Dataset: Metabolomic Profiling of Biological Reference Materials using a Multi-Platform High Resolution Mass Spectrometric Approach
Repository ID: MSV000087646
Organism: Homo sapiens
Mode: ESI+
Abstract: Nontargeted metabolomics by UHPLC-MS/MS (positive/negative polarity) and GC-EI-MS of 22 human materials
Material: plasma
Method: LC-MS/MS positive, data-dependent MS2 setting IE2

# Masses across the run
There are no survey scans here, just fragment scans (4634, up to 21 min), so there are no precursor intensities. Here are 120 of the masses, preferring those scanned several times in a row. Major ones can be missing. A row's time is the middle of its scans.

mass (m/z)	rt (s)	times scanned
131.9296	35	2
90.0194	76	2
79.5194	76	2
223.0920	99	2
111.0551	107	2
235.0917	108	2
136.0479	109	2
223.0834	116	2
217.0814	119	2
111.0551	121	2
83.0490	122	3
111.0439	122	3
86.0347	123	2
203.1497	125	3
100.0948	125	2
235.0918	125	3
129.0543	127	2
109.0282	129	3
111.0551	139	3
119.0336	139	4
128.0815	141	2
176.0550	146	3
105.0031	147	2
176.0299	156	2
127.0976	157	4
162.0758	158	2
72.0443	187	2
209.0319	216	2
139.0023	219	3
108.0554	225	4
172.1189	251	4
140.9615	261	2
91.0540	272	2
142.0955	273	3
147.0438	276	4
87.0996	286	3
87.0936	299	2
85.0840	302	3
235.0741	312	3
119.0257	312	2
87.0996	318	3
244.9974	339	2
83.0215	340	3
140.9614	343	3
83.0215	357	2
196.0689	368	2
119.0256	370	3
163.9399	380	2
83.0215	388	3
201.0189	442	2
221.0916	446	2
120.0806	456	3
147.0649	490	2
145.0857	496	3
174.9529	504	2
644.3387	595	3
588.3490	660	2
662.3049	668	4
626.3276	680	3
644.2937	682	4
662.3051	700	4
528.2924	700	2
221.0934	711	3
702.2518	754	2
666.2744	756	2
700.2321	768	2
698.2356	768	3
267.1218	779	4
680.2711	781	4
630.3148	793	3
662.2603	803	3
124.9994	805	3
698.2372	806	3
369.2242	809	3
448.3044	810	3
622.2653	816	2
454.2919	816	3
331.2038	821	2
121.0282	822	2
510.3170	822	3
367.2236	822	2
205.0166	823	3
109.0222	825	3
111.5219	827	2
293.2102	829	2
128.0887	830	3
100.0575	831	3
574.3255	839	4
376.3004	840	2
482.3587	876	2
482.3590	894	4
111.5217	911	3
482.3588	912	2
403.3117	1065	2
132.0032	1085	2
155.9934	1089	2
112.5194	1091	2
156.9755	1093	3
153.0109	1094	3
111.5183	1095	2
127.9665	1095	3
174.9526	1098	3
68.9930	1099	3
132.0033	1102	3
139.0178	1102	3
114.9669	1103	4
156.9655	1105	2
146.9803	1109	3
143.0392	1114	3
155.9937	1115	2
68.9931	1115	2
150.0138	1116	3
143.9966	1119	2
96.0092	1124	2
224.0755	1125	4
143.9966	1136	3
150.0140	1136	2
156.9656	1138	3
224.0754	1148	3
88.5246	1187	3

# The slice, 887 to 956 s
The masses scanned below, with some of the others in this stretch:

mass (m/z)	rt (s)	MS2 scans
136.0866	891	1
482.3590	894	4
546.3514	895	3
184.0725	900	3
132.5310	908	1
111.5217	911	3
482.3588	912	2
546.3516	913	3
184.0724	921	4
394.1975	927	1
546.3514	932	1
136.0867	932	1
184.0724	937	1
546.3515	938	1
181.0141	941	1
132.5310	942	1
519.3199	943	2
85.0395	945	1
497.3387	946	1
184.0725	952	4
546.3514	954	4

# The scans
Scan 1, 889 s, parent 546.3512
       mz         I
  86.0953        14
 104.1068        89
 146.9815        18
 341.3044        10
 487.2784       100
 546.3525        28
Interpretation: Lipid LPC 18:0 (C26H54NO7P, [M+Na]+), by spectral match.
Peak formulas, by exact mass:
- 86.0953 C5H12N+
- 104.1068 C5H14NO+
- 146.9815 C2H5NaO4P+
- 341.3044 C21H41O3+
- 487.2784 C23H45NaO7P+ loss of C3H9N
- 546.3525 C26H54NNaO7P+ precursor

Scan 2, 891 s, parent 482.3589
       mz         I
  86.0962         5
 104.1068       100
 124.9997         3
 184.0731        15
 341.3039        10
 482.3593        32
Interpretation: [M+H]+ of LPC O-16:0, C24H52NO6P; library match, given at the level the spectrum supports.
Peak formulas, by exact mass:
- 86.0962 C5H12N+
- 104.1068 C5H14NO+
- 124.9997 C2H6O4P+
- 184.0731 C5H15NO4P+
- 482.3593 C24H53NO6P+ precursor

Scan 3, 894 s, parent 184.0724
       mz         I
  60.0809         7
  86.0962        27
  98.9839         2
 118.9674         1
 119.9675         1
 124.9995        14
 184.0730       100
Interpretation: [M]+ of C5H15NO4P: Phosphocholine, C[N+](C)(C)CCOP(=O)([O-])O. (p = 0.96).
Peak formulas, by exact mass:
- 60.0809 C3H10N+ protonated trimethylamine
- 86.0962 C5H12N+ loss of H3PO4
- 98.9839 H4O4P+ loss of C5H11N
- 124.9995 C2H6O4P+ loss of C3H9N
- 184.0730 C5H15NO4P+ precursor
Possible structures for C5H14NO4P [M]+ (probability):
- Phosphocholine, C[N+](C)(C)CCOP(=O)([O-])O, p=0.96
- none of these, p=0.04

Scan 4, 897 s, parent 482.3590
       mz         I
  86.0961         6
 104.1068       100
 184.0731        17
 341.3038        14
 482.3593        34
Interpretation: C24H52NO6P, seen as [M+H]+: LPC O-16:0. Branching and the place of the chain on the backbone are not determined.
Peak formulas, by exact mass:
- 86.0961 C5H12N+
- 104.1068 C5H14NO+
- 184.0731 C5H15NO4P+
- 482.3593 C24H53NO6P+ precursor

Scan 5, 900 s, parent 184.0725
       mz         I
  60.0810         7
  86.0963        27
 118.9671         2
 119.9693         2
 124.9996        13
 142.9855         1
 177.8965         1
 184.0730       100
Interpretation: [M]+ of C5H15NO4P: Phosphocholine, C[N+](C)(C)CCOP(=O)([O-])O. (p = 0.94).
Peak formulas, by exact mass:
- 60.0810 C3H10N+ protonated trimethylamine
- 86.0963 C5H12N+ loss of H3PO4
- 124.9996 C2H6O4P+ loss of C3H9N
- 184.0730 C5H15NO4P+ precursor
Possible structures for C5H14NO4P [M]+ (probability):
- Phosphocholine, C[N+](C)(C)CCOP(=O)([O-])O, p=0.94
- none of these, p=0.06

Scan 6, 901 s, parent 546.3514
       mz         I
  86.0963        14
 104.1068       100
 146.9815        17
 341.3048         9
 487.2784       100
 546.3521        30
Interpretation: LPC 18:0, C26H54NO7P, [M+Na]+ (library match).
Peak formulas, by exact mass:
- 86.0963 C5H12N+
- 104.1068 C5H14NO+
- 146.9815 C2H5NaO4P+
- 341.3048 C21H41O3+
- 487.2784 C23H45NaO7P+ loss of C3H9N
- 546.3521 C26H54NNaO7P+ precursor

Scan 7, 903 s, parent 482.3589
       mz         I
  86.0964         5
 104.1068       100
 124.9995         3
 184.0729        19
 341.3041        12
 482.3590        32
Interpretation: LPC O-16:0, C24H52NO6P, [M+H]+ (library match). The spectrum gives chain length, not branching or attachment site.
Peak formulas, by exact mass:
- 86.0964 C5H12N+
- 104.1068 C5H14NO+
- 124.9995 C2H6O4P+
- 184.0729 C5H15NO4P+
- 482.3590 C24H53NO6P+ precursor

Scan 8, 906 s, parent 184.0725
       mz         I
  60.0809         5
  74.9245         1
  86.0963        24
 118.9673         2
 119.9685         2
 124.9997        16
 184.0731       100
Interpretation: [M]+ of C5H15NO4P: Phosphocholine, C[N+](C)(C)CCOP(=O)([O-])O. (p = 0.95).
Peak formulas, by exact mass:
- 60.0809 C3H10N+ protonated trimethylamine
- 86.0963 C5H12N+ loss of H3PO4
- 124.9997 C2H6O4P+ loss of C3H9N
- 184.0731 C5H15NO4P+ precursor
Possible structures for C5H14NO4P [M]+ (probability):
- Phosphocholine, C[N+](C)(C)CCOP(=O)([O-])O, p=0.95
- none of these, p=0.05

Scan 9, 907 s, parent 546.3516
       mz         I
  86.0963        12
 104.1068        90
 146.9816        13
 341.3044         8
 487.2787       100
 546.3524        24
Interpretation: LPC 18:0, C26H54NO7P, [M+Na]+ (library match).
Peak formulas, by exact mass:
- 86.0963 C5H12N+
- 104.1068 C5H14NO+
- 146.9816 C2H5NaO4P+
- 341.3044 C21H41O3+
- 487.2787 C23H45NaO7P+ loss of C3H9N
- 546.3524 C26H54NNaO7P+ precursor

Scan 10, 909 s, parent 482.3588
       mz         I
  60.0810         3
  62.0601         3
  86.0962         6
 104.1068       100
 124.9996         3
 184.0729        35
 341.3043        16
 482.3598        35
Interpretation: Lipid LPC O-16:0 (C24H52NO6P, [M+H]+), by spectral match.
Peak formulas, by exact mass:
- 60.0810 C3H10N+
- 86.0962 C5H12N+
- 104.1068 C5H14NO+
- 124.9996 C2H6O4P+
- 184.0729 C5H15NO4P+
- 482.3598 C24H53NO6P+ precursor

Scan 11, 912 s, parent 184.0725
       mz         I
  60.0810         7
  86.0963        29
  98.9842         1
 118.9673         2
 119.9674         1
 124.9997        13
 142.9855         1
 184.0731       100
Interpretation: [M]+ of C5H15NO4P: Phosphocholine, C[N+](C)(C)CCOP(=O)([O-])O. (p = 0.95).
Peak formulas, by exact mass:
- 60.0810 C3H10N+ protonated trimethylamine
- 86.0963 C5H12N+ loss of H3PO4
- 124.9997 C2H6O4P+ loss of C3H9N
- 184.0731 C5H15NO4P+ precursor
Possible structures for C5H14NO4P [M]+ (probability):
- Phosphocholine, C[N+](C)(C)CCOP(=O)([O-])O, p=0.95
- none of these, p=0.05

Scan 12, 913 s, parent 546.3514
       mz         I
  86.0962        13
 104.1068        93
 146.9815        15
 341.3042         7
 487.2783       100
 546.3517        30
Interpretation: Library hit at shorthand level: LPC 18:0 | C26H54NO7P | [M+Na]+.
Peak formulas, by exact mass:
- 86.0962 C5H12N+
- 104.1068 C5H14NO+
- 146.9815 C2H5NaO4P+
- 341.3042 C21H41O3+
- 487.2783 C23H45NaO7P+ loss of C3H9N
- 546.3517 C26H54NNaO7P+ precursor

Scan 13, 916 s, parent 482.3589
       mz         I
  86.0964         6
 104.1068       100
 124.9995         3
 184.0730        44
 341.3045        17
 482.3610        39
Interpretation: C24H52NO6P, seen as [M+H]+: LPC O-16:0.
Peak formulas, by exact mass:
- 86.0964 C5H12N+
- 104.1068 C5H14NO+
- 124.9995 C2H6O4P+
- 184.0730 C5H15NO4P+
- 482.3610 C24H53NO6P+ precursor

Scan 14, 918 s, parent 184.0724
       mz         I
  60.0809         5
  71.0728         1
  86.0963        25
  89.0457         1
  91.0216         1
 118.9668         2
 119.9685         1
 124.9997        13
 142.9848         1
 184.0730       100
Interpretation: [M]+ of C5H15NO4P: Phosphocholine, C[N+](C)(C)CCOP(=O)([O-])O. (p = 0.95).
Peak formulas, by exact mass:
- 60.0809 C3H10N+ protonated trimethylamine
- 86.0963 C5H12N+ loss of H3PO4
- 124.9997 C2H6O4P+ loss of C3H9N
- 184.0730 C5H15NO4P+ precursor
Possible structures for C5H14NO4P [M]+ (probability):
- Phosphocholine, C[N+](C)(C)CCOP(=O)([O-])O, p=0.95
- none of these, p=0.05

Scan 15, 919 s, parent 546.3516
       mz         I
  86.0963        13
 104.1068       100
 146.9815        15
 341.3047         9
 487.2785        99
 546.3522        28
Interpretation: Lipid LPC 18:0 (C26H54NO7P, [M+Na]+), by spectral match.
Peak formulas, by exact mass:
- 86.0963 C5H12N+
- 104.1068 C5H14NO+
- 146.9815 C2H5NaO4P+
- 341.3047 C21H41O3+
- 487.2785 C23H45NaO7P+ loss of C3H9N
- 546.3522 C26H54NNaO7P+ precursor

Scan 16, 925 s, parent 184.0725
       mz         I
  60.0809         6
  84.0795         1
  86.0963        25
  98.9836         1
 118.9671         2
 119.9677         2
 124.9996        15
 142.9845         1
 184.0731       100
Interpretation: [M]+ of C5H15NO4P: Phosphocholine, C[N+](C)(C)CCOP(=O)([O-])O. (p = 0.95).
Peak formulas, by exact mass:
- 60.0809 C3H10N+ protonated trimethylamine
- 86.0963 C5H12N+ loss of H3PO4
- 98.9836 H4O4P+ loss of C5H11N
- 124.9996 C2H6O4P+ loss of C3H9N
- 184.0731 C5H15NO4P+ precursor
Possible structures for C5H14NO4P [M]+ (probability):
- Phosphocholine, C[N+](C)(C)CCOP(=O)([O-])O, p=0.95
- none of these, p=0.05

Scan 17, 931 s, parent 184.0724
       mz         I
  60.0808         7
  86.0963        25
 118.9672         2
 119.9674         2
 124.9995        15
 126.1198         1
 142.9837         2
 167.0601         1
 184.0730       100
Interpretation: [M]+ of C5H15NO4P: Phosphocholine, C[N+](C)(C)CCOP(=O)([O-])O. (p = 0.94).
Peak formulas, by exact mass:
- 60.0808 C3H10N+ protonated trimethylamine
- 86.0963 C5H12N+ loss of H3PO4
- 124.9995 C2H6O4P+ loss of C3H9N
- 184.0730 C5H15NO4P+ precursor
Possible structures for C5H14NO4P [M]+ (probability):
- Phosphocholine, C[N+](C)(C)CCOP(=O)([O-])O, p=0.94
- none of these, p=0.06

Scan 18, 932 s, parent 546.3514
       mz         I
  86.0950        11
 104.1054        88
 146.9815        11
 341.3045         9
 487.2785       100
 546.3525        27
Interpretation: [M+Na]+ of LPC 18:0, C26H54NO7P; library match, given at the level the spectrum supports.
Peak formulas, by exact mass:
- 146.9815 C2H5NaO4P+
- 341.3045 C21H41O3+
- 487.2785 C23H45NaO7P+ loss of C3H9N
- 546.3525 C26H54NNaO7P+ precursor

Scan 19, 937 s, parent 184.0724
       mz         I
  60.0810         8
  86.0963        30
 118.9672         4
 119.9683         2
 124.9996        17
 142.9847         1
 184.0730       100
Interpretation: [M]+ of C5H15NO4P: Phosphocholine, C[N+](C)(C)CCOP(=O)([O-])O. (p = 0.95).
Peak formulas, by exact mass:
- 60.0810 C3H10N+ protonated trimethylamine
- 86.0963 C5H12N+ loss of H3PO4
- 124.9996 C2H6O4P+ loss of C3H9N
- 184.0730 C5H15NO4P+ precursor
Possible structures for C5H14NO4P [M]+ (probability):
- Phosphocholine, C[N+](C)(C)CCOP(=O)([O-])O, p=0.95
- none of these, p=0.05

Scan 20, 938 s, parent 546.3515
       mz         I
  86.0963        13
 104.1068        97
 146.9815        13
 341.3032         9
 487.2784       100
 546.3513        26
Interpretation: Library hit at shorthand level: LPC 18:0 | C26H54NO7P | [M+Na]+.
Peak formulas, by exact mass:
- 86.0963 C5H12N+
- 104.1068 C5H14NO+
- 146.9815 C2H5NaO4P+
- 341.3032 C21H41O3+
- 487.2784 C23H45NaO7P+ loss of C3H9N
- 546.3513 C26H54NNaO7P+ precursor

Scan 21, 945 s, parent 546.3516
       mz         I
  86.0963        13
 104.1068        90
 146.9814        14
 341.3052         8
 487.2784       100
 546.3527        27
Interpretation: LPC 18:0, C26H54NO7P, [M+Na]+ (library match).
Peak formulas, by exact mass:
- 86.0963 C5H12N+
- 104.1068 C5H14NO+
- 146.9814 C2H5NaO4P+
- 341.3052 C21H41O3+
- 487.2784 C23H45NaO7P+ loss of C3H9N
- 546.3527 C26H54NNaO7P+ precursor

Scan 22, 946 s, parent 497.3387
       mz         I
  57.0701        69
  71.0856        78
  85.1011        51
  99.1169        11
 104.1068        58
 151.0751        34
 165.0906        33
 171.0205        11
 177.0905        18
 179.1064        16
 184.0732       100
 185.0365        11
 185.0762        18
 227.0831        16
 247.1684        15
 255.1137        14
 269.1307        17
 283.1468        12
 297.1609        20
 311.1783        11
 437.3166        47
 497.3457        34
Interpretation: Small ions: 104.1068 C5H14NO+, 99.1169 C7H15+, 85.1011 C6H13+, 71.0856 C5H11+, 57.0701 C4H9+. Often a marker: 104.1068 (choline); isomers are possible.

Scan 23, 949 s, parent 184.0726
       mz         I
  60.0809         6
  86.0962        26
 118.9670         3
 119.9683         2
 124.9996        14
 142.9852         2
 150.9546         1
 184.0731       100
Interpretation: [M]+ of C5H15NO4P: Phosphocholine, C[N+](C)(C)CCOP(=O)([O-])O. (p = 0.94).
Peak formulas, by exact mass:
- 60.0809 C3H10N+ protonated trimethylamine
- 86.0962 C5H12N+ loss of H3PO4
- 124.9996 C2H6O4P+ loss of C3H9N
- 184.0731 C5H15NO4P+ precursor
Possible structures for C5H14NO4P [M]+ (probability):
- Phosphocholine, C[N+](C)(C)CCOP(=O)([O-])O, p=0.94
- none of these, p=0.06

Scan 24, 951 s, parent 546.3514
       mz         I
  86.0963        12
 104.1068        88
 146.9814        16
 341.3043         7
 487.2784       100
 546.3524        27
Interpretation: C26H54NO7P, seen as [M+Na]+: LPC 18:0.
Peak formulas, by exact mass:
- 86.0963 C5H12N+
- 104.1068 C5H14NO+
- 146.9814 C2H5NaO4P+
- 341.3043 C21H41O3+
- 487.2784 C23H45NaO7P+ loss of C3H9N
- 546.3524 C26H54NNaO7P+ precursor

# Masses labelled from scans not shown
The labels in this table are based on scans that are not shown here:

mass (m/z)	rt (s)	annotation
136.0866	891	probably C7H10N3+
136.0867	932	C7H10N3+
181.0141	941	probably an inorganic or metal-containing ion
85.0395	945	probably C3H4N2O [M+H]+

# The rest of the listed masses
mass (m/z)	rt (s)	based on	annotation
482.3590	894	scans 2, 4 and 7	putatively LPC O-16:0, C24H52NO6P [M+H]+
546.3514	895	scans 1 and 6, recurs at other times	putatively LPC 18:0, C26H54NO7P [M+Na]+ (perhaps background, or a peak's tail)
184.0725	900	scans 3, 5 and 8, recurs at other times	Phosphocholine, C5H15NO4P [M]+ (perhaps background, or a peak's tail)
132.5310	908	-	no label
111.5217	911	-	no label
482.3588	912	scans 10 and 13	putatively LPC O-16:0, C24H52NO6P [M+H]+
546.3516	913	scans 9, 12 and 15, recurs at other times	putatively LPC 18:0, C26H54NO7P [M+Na]+ (perhaps background, or a peak's tail)
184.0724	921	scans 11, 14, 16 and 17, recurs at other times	Phosphocholine, C5H15NO4P [M]+ (perhaps background, or a peak's tail)
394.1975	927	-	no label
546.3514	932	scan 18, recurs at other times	putatively LPC 18:0, C26H54NO7P [M+Na]+ (perhaps background, or a peak's tail)
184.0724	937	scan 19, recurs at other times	Phosphocholine, C5H15NO4P [M]+ (perhaps background, or a peak's tail)
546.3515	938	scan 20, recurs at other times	putatively LPC 18:0, C26H54NO7P [M+Na]+ (perhaps background, or a peak's tail)
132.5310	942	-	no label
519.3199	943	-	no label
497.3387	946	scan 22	no label
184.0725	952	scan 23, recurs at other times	Phosphocholine, C5H15NO4P [M]+ (perhaps background, or a peak's tail)
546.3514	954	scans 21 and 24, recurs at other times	putatively LPC 18:0, C26H54NO7P [M+Na]+ (perhaps background, or a peak's tail)